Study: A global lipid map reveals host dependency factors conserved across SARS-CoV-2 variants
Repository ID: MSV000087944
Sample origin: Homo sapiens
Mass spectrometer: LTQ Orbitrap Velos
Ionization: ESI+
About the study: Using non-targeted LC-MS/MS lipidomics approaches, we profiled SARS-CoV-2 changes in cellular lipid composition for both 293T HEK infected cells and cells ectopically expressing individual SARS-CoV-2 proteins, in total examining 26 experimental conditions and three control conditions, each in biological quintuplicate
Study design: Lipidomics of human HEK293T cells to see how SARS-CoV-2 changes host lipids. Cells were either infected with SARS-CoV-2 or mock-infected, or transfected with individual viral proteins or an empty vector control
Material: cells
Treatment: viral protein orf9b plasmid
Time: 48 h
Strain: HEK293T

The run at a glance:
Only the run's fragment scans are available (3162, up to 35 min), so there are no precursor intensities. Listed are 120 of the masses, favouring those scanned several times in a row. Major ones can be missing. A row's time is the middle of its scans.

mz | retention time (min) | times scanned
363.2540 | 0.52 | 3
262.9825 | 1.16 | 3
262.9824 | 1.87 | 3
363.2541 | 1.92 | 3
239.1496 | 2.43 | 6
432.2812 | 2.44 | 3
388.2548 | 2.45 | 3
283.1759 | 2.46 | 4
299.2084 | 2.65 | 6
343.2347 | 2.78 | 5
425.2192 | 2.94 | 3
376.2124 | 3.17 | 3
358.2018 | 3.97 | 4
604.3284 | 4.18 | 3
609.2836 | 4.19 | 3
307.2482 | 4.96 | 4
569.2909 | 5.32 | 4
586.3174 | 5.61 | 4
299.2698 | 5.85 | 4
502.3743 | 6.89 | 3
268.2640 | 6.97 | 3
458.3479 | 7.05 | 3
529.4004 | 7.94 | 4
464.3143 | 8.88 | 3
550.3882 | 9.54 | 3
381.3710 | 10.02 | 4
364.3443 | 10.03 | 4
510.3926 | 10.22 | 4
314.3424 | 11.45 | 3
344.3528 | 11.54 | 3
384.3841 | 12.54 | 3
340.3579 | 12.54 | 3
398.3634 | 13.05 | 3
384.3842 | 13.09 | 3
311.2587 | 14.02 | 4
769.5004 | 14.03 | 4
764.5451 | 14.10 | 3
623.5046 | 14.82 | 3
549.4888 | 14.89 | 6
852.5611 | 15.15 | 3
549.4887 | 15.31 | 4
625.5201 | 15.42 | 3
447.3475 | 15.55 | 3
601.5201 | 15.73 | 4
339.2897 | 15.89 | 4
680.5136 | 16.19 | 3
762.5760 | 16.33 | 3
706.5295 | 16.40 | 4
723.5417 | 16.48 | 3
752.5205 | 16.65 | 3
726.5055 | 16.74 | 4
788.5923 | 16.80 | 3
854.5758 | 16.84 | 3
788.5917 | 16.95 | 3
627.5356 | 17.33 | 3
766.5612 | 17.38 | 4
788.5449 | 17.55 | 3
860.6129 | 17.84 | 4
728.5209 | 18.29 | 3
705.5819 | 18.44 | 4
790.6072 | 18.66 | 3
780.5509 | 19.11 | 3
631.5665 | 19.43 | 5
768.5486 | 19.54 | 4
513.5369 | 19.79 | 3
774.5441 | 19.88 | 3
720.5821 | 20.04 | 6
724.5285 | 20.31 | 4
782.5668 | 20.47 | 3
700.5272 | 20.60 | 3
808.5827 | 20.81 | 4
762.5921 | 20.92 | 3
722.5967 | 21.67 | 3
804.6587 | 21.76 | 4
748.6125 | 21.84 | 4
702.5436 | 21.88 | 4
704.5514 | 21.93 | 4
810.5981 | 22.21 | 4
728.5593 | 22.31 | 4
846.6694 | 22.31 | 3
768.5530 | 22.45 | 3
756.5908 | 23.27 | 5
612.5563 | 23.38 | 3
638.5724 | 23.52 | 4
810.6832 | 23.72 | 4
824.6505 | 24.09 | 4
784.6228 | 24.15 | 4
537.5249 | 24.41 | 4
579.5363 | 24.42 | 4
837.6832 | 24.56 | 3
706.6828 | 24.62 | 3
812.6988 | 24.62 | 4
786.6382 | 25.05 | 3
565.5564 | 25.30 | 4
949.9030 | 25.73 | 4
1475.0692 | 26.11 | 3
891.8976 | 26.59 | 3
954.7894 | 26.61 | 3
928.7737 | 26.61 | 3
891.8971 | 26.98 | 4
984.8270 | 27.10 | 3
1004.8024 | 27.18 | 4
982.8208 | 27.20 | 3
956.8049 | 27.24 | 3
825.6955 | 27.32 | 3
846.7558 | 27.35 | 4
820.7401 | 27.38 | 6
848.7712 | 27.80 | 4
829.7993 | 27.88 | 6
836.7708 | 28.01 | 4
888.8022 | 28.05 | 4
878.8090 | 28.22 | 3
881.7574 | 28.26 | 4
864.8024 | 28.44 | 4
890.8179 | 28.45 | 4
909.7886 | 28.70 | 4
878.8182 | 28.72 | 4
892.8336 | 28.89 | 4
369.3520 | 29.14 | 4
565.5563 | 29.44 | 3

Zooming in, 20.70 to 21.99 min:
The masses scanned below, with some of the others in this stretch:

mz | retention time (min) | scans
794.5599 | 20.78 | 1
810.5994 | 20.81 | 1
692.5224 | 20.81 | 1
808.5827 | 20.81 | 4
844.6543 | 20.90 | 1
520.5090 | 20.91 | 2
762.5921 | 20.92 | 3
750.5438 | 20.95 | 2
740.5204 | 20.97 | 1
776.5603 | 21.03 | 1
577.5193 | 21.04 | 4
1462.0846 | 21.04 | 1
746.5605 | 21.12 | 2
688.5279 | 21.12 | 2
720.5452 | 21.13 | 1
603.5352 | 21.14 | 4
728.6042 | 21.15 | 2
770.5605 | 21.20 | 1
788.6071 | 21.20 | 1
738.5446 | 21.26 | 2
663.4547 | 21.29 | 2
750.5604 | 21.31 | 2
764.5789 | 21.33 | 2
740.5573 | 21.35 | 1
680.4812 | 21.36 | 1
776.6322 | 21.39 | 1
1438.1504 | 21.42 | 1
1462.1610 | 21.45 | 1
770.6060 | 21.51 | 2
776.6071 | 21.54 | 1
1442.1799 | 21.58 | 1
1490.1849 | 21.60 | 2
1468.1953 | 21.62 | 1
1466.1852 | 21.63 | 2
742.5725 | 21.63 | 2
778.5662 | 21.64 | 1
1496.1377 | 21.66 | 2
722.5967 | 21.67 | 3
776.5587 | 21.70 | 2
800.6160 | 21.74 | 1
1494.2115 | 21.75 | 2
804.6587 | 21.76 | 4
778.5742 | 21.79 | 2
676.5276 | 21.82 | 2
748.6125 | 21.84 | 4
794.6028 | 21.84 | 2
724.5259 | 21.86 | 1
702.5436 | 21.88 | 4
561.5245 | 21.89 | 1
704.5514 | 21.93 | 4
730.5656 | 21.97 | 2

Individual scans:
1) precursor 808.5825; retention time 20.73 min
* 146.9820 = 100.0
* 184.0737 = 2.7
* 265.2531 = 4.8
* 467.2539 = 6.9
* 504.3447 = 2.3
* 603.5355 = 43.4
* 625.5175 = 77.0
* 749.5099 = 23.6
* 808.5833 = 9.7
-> Composition C44H84NNaO8P+; not identified further.
Assigned peaks: m/z 146.9820 C2H5NaO4P+; m/z 265.2531 C18H33O+; m/z 467.2539 C23H41NaO6P+; m/z 603.5355 C39H71O4+; m/z 749.5099 C41H75NaO8P+ (C3H9N lost); m/z 808.5833 precursor

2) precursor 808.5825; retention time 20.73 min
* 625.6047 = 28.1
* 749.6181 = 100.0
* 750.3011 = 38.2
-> Composition C44H84NNaO8P+; not identified further. This scan alone may not settle the call.

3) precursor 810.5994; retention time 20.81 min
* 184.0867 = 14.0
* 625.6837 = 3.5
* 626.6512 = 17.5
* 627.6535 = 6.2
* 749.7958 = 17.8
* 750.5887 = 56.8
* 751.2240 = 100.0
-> Tentative composition C46H85NO8P+. This scan alone may not settle the call. Some main peaks are unassigned, so the spectrum may be mixed.

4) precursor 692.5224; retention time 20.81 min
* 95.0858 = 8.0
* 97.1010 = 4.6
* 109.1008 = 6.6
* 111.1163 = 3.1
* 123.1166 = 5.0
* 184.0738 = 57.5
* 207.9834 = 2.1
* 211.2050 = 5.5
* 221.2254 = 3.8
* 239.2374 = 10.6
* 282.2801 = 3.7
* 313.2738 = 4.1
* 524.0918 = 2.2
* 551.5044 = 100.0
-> Composition C37H75NO8P+; not identified further.
Assigned peaks: m/z 95.0858 C7H11+; m/z 97.1010 C7H13+; m/z 109.1008 C8H13+; m/z 123.1166 C9H15+; m/z 184.0738 C5H15NO4P+; m/z 239.2374 C16H31O+; m/z 313.2738 C19H37O3+; m/z 551.5044 C35H67O4+

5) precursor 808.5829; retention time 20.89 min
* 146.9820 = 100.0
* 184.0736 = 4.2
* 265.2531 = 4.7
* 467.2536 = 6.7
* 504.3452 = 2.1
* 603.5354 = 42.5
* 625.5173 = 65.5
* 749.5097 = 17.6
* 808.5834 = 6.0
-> Tentative composition C44H84NNaO8P+. Likely class: Glycerophospholipids. This scan alone may not settle the call.
Assigned peaks: m/z 146.9820 C2H5NaO4P+; m/z 265.2531 C18H33O+; m/z 467.2536 C23H41NaO6P+; m/z 749.5097 C41H75NaO8P+ (C3H9N lost); m/z 808.5834 precursor

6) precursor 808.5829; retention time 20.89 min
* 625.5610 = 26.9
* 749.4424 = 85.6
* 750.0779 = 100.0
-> Composition C44H84NNaO8P+; not identified further. This scan alone may not settle the call. Some main peaks are unassigned, so the spectrum may be mixed.

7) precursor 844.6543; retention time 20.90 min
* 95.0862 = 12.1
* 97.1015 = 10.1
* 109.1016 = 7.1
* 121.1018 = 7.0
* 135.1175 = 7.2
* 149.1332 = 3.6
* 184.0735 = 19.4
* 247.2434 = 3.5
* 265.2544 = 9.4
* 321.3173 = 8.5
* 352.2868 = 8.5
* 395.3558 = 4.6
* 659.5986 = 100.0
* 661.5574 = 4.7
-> By mass alone: 135.1175 C10H15+, 121.1018 C9H13+, 109.1016 C8H13+, 97.1015 C7H13+, 95.0862 C7H11+. Formula: undetermined. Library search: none.

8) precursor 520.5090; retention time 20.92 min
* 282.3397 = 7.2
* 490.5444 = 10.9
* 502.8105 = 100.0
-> Tentative composition C34H66NO2+. Some main peaks are unassigned, so the spectrum may be mixed.

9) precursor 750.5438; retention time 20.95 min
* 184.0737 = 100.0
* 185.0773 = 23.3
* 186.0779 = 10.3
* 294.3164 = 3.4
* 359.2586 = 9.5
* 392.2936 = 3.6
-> Tentative composition C43H77NO7P+.
Assigned peaks: m/z 184.0737 C5H15NO4P+; m/z 359.2586 C23H35O3+

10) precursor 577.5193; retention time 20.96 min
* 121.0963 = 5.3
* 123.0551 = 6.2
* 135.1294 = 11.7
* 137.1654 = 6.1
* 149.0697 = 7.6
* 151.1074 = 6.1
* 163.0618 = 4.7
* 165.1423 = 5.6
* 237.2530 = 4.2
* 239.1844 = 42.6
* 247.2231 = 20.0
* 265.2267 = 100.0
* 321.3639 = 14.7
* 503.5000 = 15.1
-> Composition C37H69O4+; not identified further. This scan alone may not settle the call. Some main peaks are unassigned, so the spectrum may be mixed.

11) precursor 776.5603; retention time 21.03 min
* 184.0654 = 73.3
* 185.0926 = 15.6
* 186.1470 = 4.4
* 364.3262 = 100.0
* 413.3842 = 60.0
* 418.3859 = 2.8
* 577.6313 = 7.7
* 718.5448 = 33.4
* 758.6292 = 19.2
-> Probably PE 40:5, C45H80NO8P, as [M+H-H2O]+. This scan alone may not settle the call.

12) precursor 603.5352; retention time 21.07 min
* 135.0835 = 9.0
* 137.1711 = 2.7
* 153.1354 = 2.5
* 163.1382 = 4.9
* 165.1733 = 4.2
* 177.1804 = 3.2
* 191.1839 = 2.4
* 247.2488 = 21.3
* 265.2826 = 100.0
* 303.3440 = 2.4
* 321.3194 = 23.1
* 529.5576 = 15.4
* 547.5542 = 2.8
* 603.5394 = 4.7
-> Tentative composition C39H71O4+. This scan alone may not settle the call. Some main peaks are unassigned, so the spectrum may be mixed.

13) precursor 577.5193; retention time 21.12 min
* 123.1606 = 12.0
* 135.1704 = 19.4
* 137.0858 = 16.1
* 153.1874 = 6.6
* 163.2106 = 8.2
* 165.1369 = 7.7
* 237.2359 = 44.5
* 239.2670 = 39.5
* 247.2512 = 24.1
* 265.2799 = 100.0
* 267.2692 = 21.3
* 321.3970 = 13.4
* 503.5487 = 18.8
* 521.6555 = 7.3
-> Tentative composition C37H69O4+. Some main peaks are unassigned, so the spectrum may be mixed.

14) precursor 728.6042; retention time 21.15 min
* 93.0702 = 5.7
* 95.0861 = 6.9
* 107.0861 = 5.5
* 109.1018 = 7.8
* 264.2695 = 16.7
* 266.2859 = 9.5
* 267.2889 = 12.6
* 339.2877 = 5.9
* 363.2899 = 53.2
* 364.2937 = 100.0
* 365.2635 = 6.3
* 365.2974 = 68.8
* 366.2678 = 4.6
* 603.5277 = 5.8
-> Tentative composition C42H82NO8+.

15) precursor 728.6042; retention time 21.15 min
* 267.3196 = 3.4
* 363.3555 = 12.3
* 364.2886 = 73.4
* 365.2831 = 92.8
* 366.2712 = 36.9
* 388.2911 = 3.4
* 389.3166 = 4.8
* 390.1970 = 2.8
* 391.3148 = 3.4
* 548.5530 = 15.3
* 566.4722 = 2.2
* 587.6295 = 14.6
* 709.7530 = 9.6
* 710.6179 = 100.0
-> Tentative composition C42H82NO8+. This scan alone may not settle the call. Some main peaks are unassigned, so the spectrum may be mixed.

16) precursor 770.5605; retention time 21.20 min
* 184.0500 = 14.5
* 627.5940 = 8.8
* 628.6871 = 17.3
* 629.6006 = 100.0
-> Tentative composition C43H79NO8P+. What was isolated is the M+2 isotope of that ion.

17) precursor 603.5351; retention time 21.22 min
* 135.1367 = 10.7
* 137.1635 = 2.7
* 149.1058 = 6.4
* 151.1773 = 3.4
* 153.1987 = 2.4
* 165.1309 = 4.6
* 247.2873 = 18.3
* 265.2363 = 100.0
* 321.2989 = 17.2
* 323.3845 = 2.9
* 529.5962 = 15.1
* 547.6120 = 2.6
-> Tentative composition C39H71O4+. This scan alone may not settle the call. Some main peaks are unassigned, so the spectrum may be mixed.

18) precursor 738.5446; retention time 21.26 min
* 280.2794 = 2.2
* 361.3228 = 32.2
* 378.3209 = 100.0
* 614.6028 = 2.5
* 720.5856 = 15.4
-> Composition C42H77NO7P+; not identified further. This scan alone may not settle the call.

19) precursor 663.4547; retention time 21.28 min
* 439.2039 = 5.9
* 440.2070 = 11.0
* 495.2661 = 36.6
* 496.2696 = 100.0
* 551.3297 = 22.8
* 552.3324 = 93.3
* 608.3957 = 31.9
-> Likely Tris(2,4-di-tert-butylphenyl)phosphate, CC(C)(C)c1ccc(OP(=O)(Oc2ccc(C(C)(C)C)cc2C(C)(C)C)Oc2ccc(C(C)(C)C)cc2C(C)(C)C)c(C(C)(C)C)c1 (C42H63O4P, [M+H]+).

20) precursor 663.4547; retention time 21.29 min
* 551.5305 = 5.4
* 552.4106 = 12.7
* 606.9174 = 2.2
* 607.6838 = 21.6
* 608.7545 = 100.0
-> Composition C42H64O4P+; not identified further. This scan alone may not settle the call. Some main peaks are unassigned, so the spectrum may be mixed.

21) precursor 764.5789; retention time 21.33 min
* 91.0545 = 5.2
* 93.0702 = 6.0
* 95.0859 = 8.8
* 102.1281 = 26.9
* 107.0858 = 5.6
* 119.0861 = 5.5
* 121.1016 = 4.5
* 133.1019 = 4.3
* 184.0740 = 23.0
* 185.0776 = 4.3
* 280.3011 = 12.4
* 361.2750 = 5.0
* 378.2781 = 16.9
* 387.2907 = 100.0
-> By mass alone: 119.0861 C9H11+, 107.0858 C8H11+, 102.1281 C6H16N+, 95.0859 C7H11+, 93.0702 C7H9+, 91.0545 C7H7+. Formula: undetermined. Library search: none.

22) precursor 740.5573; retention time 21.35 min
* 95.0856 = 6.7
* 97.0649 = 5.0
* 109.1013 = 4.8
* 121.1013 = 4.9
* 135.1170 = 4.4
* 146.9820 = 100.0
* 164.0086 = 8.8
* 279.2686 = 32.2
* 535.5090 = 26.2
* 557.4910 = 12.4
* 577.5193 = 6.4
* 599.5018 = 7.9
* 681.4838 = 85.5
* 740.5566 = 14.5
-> Ion C40H80NNaO7P+, likely [M+Na]+ of C40H80NO7P; structure open.
Assigned peaks: m/z 95.0856 C7H11+; m/z 97.0649 C6H9O+; m/z 109.1013 C8H13+; m/z 121.1013 C9H13+; m/z 135.1170 C10H15+; m/z 146.9820 C2H5NaO4P+; m/z 164.0086 C2H8NNaO4P+; m/z 279.2686 C19H35O+; m/z 535.5090 C35H67O3+; m/z 557.4910 C35H66NaO3+; m/z 681.4838 C37H71NaO7P+ (C3H9N lost); m/z 740.5566 precursor

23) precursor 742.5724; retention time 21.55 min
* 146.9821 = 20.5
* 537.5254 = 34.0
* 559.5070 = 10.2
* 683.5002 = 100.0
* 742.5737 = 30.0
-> Ion C40H82NNaO7P+, likely [M+Na]+ of C40H82NO7P; structure open.
Assigned peaks: m/z 146.9821 C2H5NaO4P+; m/z 537.5254 C35H69O3+; m/z 559.5070 C35H68NaO3+; m/z 683.5002 C37H73NaO7P+ (C3H9N lost); m/z 742.5737 precursor

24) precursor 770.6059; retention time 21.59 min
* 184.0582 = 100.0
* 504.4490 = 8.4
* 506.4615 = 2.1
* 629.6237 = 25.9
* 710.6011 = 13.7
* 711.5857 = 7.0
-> Composition C44H85NO7P+; not identified further. This scan alone may not settle the call.

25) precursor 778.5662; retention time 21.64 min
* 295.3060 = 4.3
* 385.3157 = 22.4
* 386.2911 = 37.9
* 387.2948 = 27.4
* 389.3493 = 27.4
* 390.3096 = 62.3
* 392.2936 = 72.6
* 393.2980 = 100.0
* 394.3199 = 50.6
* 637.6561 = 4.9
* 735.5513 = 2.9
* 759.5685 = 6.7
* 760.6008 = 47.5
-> Tentative composition C45H79NO7P+. What was isolated is the M+2 isotope of that ion.

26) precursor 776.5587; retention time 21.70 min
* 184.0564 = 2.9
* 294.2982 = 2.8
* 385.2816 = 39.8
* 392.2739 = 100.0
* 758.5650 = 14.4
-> Tentative composition C45H79NO7P+. This scan alone may not settle the call.

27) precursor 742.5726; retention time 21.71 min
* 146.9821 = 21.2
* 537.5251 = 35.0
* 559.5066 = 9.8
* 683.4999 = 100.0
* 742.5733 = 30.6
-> Tentative composition C40H82NNaO7P+. This scan alone may not settle the call.
Assigned peaks: m/z 146.9821 C2H5NaO4P+; m/z 537.5251 C35H69O3+; m/z 559.5066 C35H68NaO3+; m/z 683.4999 C37H73NaO7P+ (C3H9N lost); m/z 742.5733 precursor

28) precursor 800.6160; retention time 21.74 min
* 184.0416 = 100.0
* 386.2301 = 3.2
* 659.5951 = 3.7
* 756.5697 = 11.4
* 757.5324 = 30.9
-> Tentative composition C45H87NO8P+. Some main peaks are unassigned, so the spectrum may be mixed.

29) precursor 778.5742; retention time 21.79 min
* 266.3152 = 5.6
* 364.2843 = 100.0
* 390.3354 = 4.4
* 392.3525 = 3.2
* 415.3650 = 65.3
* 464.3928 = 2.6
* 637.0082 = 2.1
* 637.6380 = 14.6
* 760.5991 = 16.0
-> Tentative composition C45H81NO7P+.
Assigned peaks: m/z 364.2843 C22H38NO3+

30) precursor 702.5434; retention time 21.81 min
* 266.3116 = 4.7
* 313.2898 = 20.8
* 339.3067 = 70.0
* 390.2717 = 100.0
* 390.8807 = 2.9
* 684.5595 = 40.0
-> Tentative composition C39H77NO7P+. This scan alone may not settle the call.

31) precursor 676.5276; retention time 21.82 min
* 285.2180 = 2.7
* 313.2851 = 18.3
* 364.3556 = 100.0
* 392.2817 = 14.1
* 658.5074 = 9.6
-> Composition C37H75NO7P+; not identified further. This scan alone may not settle the call.

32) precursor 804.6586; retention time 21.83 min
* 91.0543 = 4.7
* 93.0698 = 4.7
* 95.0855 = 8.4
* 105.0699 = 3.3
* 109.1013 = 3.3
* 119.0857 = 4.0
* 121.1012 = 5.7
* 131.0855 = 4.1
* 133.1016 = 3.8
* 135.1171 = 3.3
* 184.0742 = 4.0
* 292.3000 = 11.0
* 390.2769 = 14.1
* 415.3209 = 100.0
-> By mass alone: 121.1012 C9H13+, 95.0855 C7H11+. Formula: undetermined. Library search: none.

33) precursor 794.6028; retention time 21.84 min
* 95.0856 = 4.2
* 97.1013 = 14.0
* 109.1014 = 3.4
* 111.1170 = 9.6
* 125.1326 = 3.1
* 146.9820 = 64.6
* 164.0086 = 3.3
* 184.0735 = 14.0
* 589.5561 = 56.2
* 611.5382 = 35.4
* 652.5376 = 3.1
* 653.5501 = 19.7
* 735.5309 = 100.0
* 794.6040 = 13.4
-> Tentatively the lipid PC O-36:2 (C44H86NO7P, [M+Na]+).
Assigned peaks: m/z 95.0856 C7H11+; m/z 97.1013 C7H13+; m/z 111.1170 C8H15+; m/z 146.9820 C2H5NaO4P+; m/z 589.5561 C39H73O3+; m/z 611.5382 C39H72NaO3+; m/z 735.5309 C41H77NaO7P+ (C3H9N lost); m/z 794.6040 precursor

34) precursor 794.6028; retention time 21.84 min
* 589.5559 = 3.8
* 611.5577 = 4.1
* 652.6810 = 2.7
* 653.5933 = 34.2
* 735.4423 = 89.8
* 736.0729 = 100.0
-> Composition C44H86NNaO7P+; not identified further. This scan alone may not settle the call. Some main peaks are unassigned, so the spectrum may be mixed.

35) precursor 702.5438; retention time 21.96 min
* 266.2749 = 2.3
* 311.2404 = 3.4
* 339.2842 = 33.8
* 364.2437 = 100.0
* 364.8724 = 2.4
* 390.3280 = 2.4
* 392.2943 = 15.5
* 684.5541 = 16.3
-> Tentative composition C39H77NO7P+. This scan alone may not settle the call.

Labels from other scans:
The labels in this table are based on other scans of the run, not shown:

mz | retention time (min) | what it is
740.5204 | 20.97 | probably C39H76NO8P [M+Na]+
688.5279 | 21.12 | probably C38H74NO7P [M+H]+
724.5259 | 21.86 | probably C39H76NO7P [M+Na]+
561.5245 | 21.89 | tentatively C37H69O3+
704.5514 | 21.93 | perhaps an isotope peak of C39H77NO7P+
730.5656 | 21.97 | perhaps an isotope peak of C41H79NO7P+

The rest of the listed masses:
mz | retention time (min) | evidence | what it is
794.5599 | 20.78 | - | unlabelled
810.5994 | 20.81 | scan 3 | tentatively C46H85NO8P+ (the spectrum may be mixed)
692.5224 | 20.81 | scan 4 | C37H75NO8P+
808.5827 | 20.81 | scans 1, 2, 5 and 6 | C44H84NNaO8P+
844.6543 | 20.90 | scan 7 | unlabelled
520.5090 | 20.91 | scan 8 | tentatively C34H66NO2+ (the spectrum may be mixed)
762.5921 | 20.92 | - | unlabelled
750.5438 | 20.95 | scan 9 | tentatively C43H77NO7P+
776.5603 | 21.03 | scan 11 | likely PE 40:5, C45H80NO8P [M+H-H2O]+
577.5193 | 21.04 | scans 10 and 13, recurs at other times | probably C37H69O4+ (the spectrum may be mixed) (perhaps background, or a peak's tail)
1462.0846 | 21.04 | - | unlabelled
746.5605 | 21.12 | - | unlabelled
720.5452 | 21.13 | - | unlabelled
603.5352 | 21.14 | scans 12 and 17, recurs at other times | tentatively C39H71O4+ (the spectrum may be mixed) (perhaps background, or a peak's tail)
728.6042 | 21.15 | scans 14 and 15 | tentatively C42H82NO8+
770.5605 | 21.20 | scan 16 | perhaps an isotope peak of C43H79NO8P+
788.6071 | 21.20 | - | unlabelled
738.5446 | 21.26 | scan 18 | probably C42H77NO7P+
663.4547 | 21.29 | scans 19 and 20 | likely Tris(2,4-di-tert-butylphenyl)phosphate, C42H63O4P [M+H]+, usually a lab contaminant
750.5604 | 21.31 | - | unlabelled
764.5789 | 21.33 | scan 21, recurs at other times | unlabelled (perhaps background, or a peak's tail)
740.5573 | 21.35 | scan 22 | probably C40H80NO7P [M+Na]+
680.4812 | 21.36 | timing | probably [M+NH4]+ of the molecule that gives 663.4547 (likely Tris(2,4-di-tert-butylphenyl)phosphate), usually a lab contaminant
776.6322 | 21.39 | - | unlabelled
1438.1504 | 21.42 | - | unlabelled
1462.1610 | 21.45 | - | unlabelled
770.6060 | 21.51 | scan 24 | probably C44H85NO7P+
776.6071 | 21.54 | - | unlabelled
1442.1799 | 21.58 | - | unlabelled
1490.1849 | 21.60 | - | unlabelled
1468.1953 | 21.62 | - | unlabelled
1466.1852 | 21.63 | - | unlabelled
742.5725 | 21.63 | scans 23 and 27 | probably C40H82NO7P [M+Na]+
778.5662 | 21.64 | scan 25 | perhaps an isotope peak of C45H79NO7P+
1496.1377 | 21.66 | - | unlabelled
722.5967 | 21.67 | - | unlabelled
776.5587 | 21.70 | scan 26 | tentatively C45H79NO7P+
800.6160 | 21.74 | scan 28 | tentatively C45H87NO8P+ (the spectrum may be mixed)
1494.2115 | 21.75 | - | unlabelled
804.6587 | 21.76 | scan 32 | unlabelled
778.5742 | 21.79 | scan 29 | tentatively C45H81NO7P+
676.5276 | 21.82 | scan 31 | probably C37H75NO7P+
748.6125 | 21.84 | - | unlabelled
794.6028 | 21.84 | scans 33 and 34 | tentatively PC O-36:2, C44H86NO7P [M+Na]+
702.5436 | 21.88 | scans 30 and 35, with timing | probably [M+H]+ of the molecule that gives 724.5259 (C39H76NO7P)

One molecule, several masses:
- At 21.29 min, 2 masses probably come from one molecule, likely Tris(2,4-di-tert-butylphenyl)phosphate (C42H63O4P), usually a lab contaminant: 663.4547 [M+H]+ and 680.4812 [M+NH4]+.
- At 21.86 min, 2 masses probably come from one molecule, C39H76NO7P: 724.5259 [M+Na]+ and 702.5436 [M+H]+.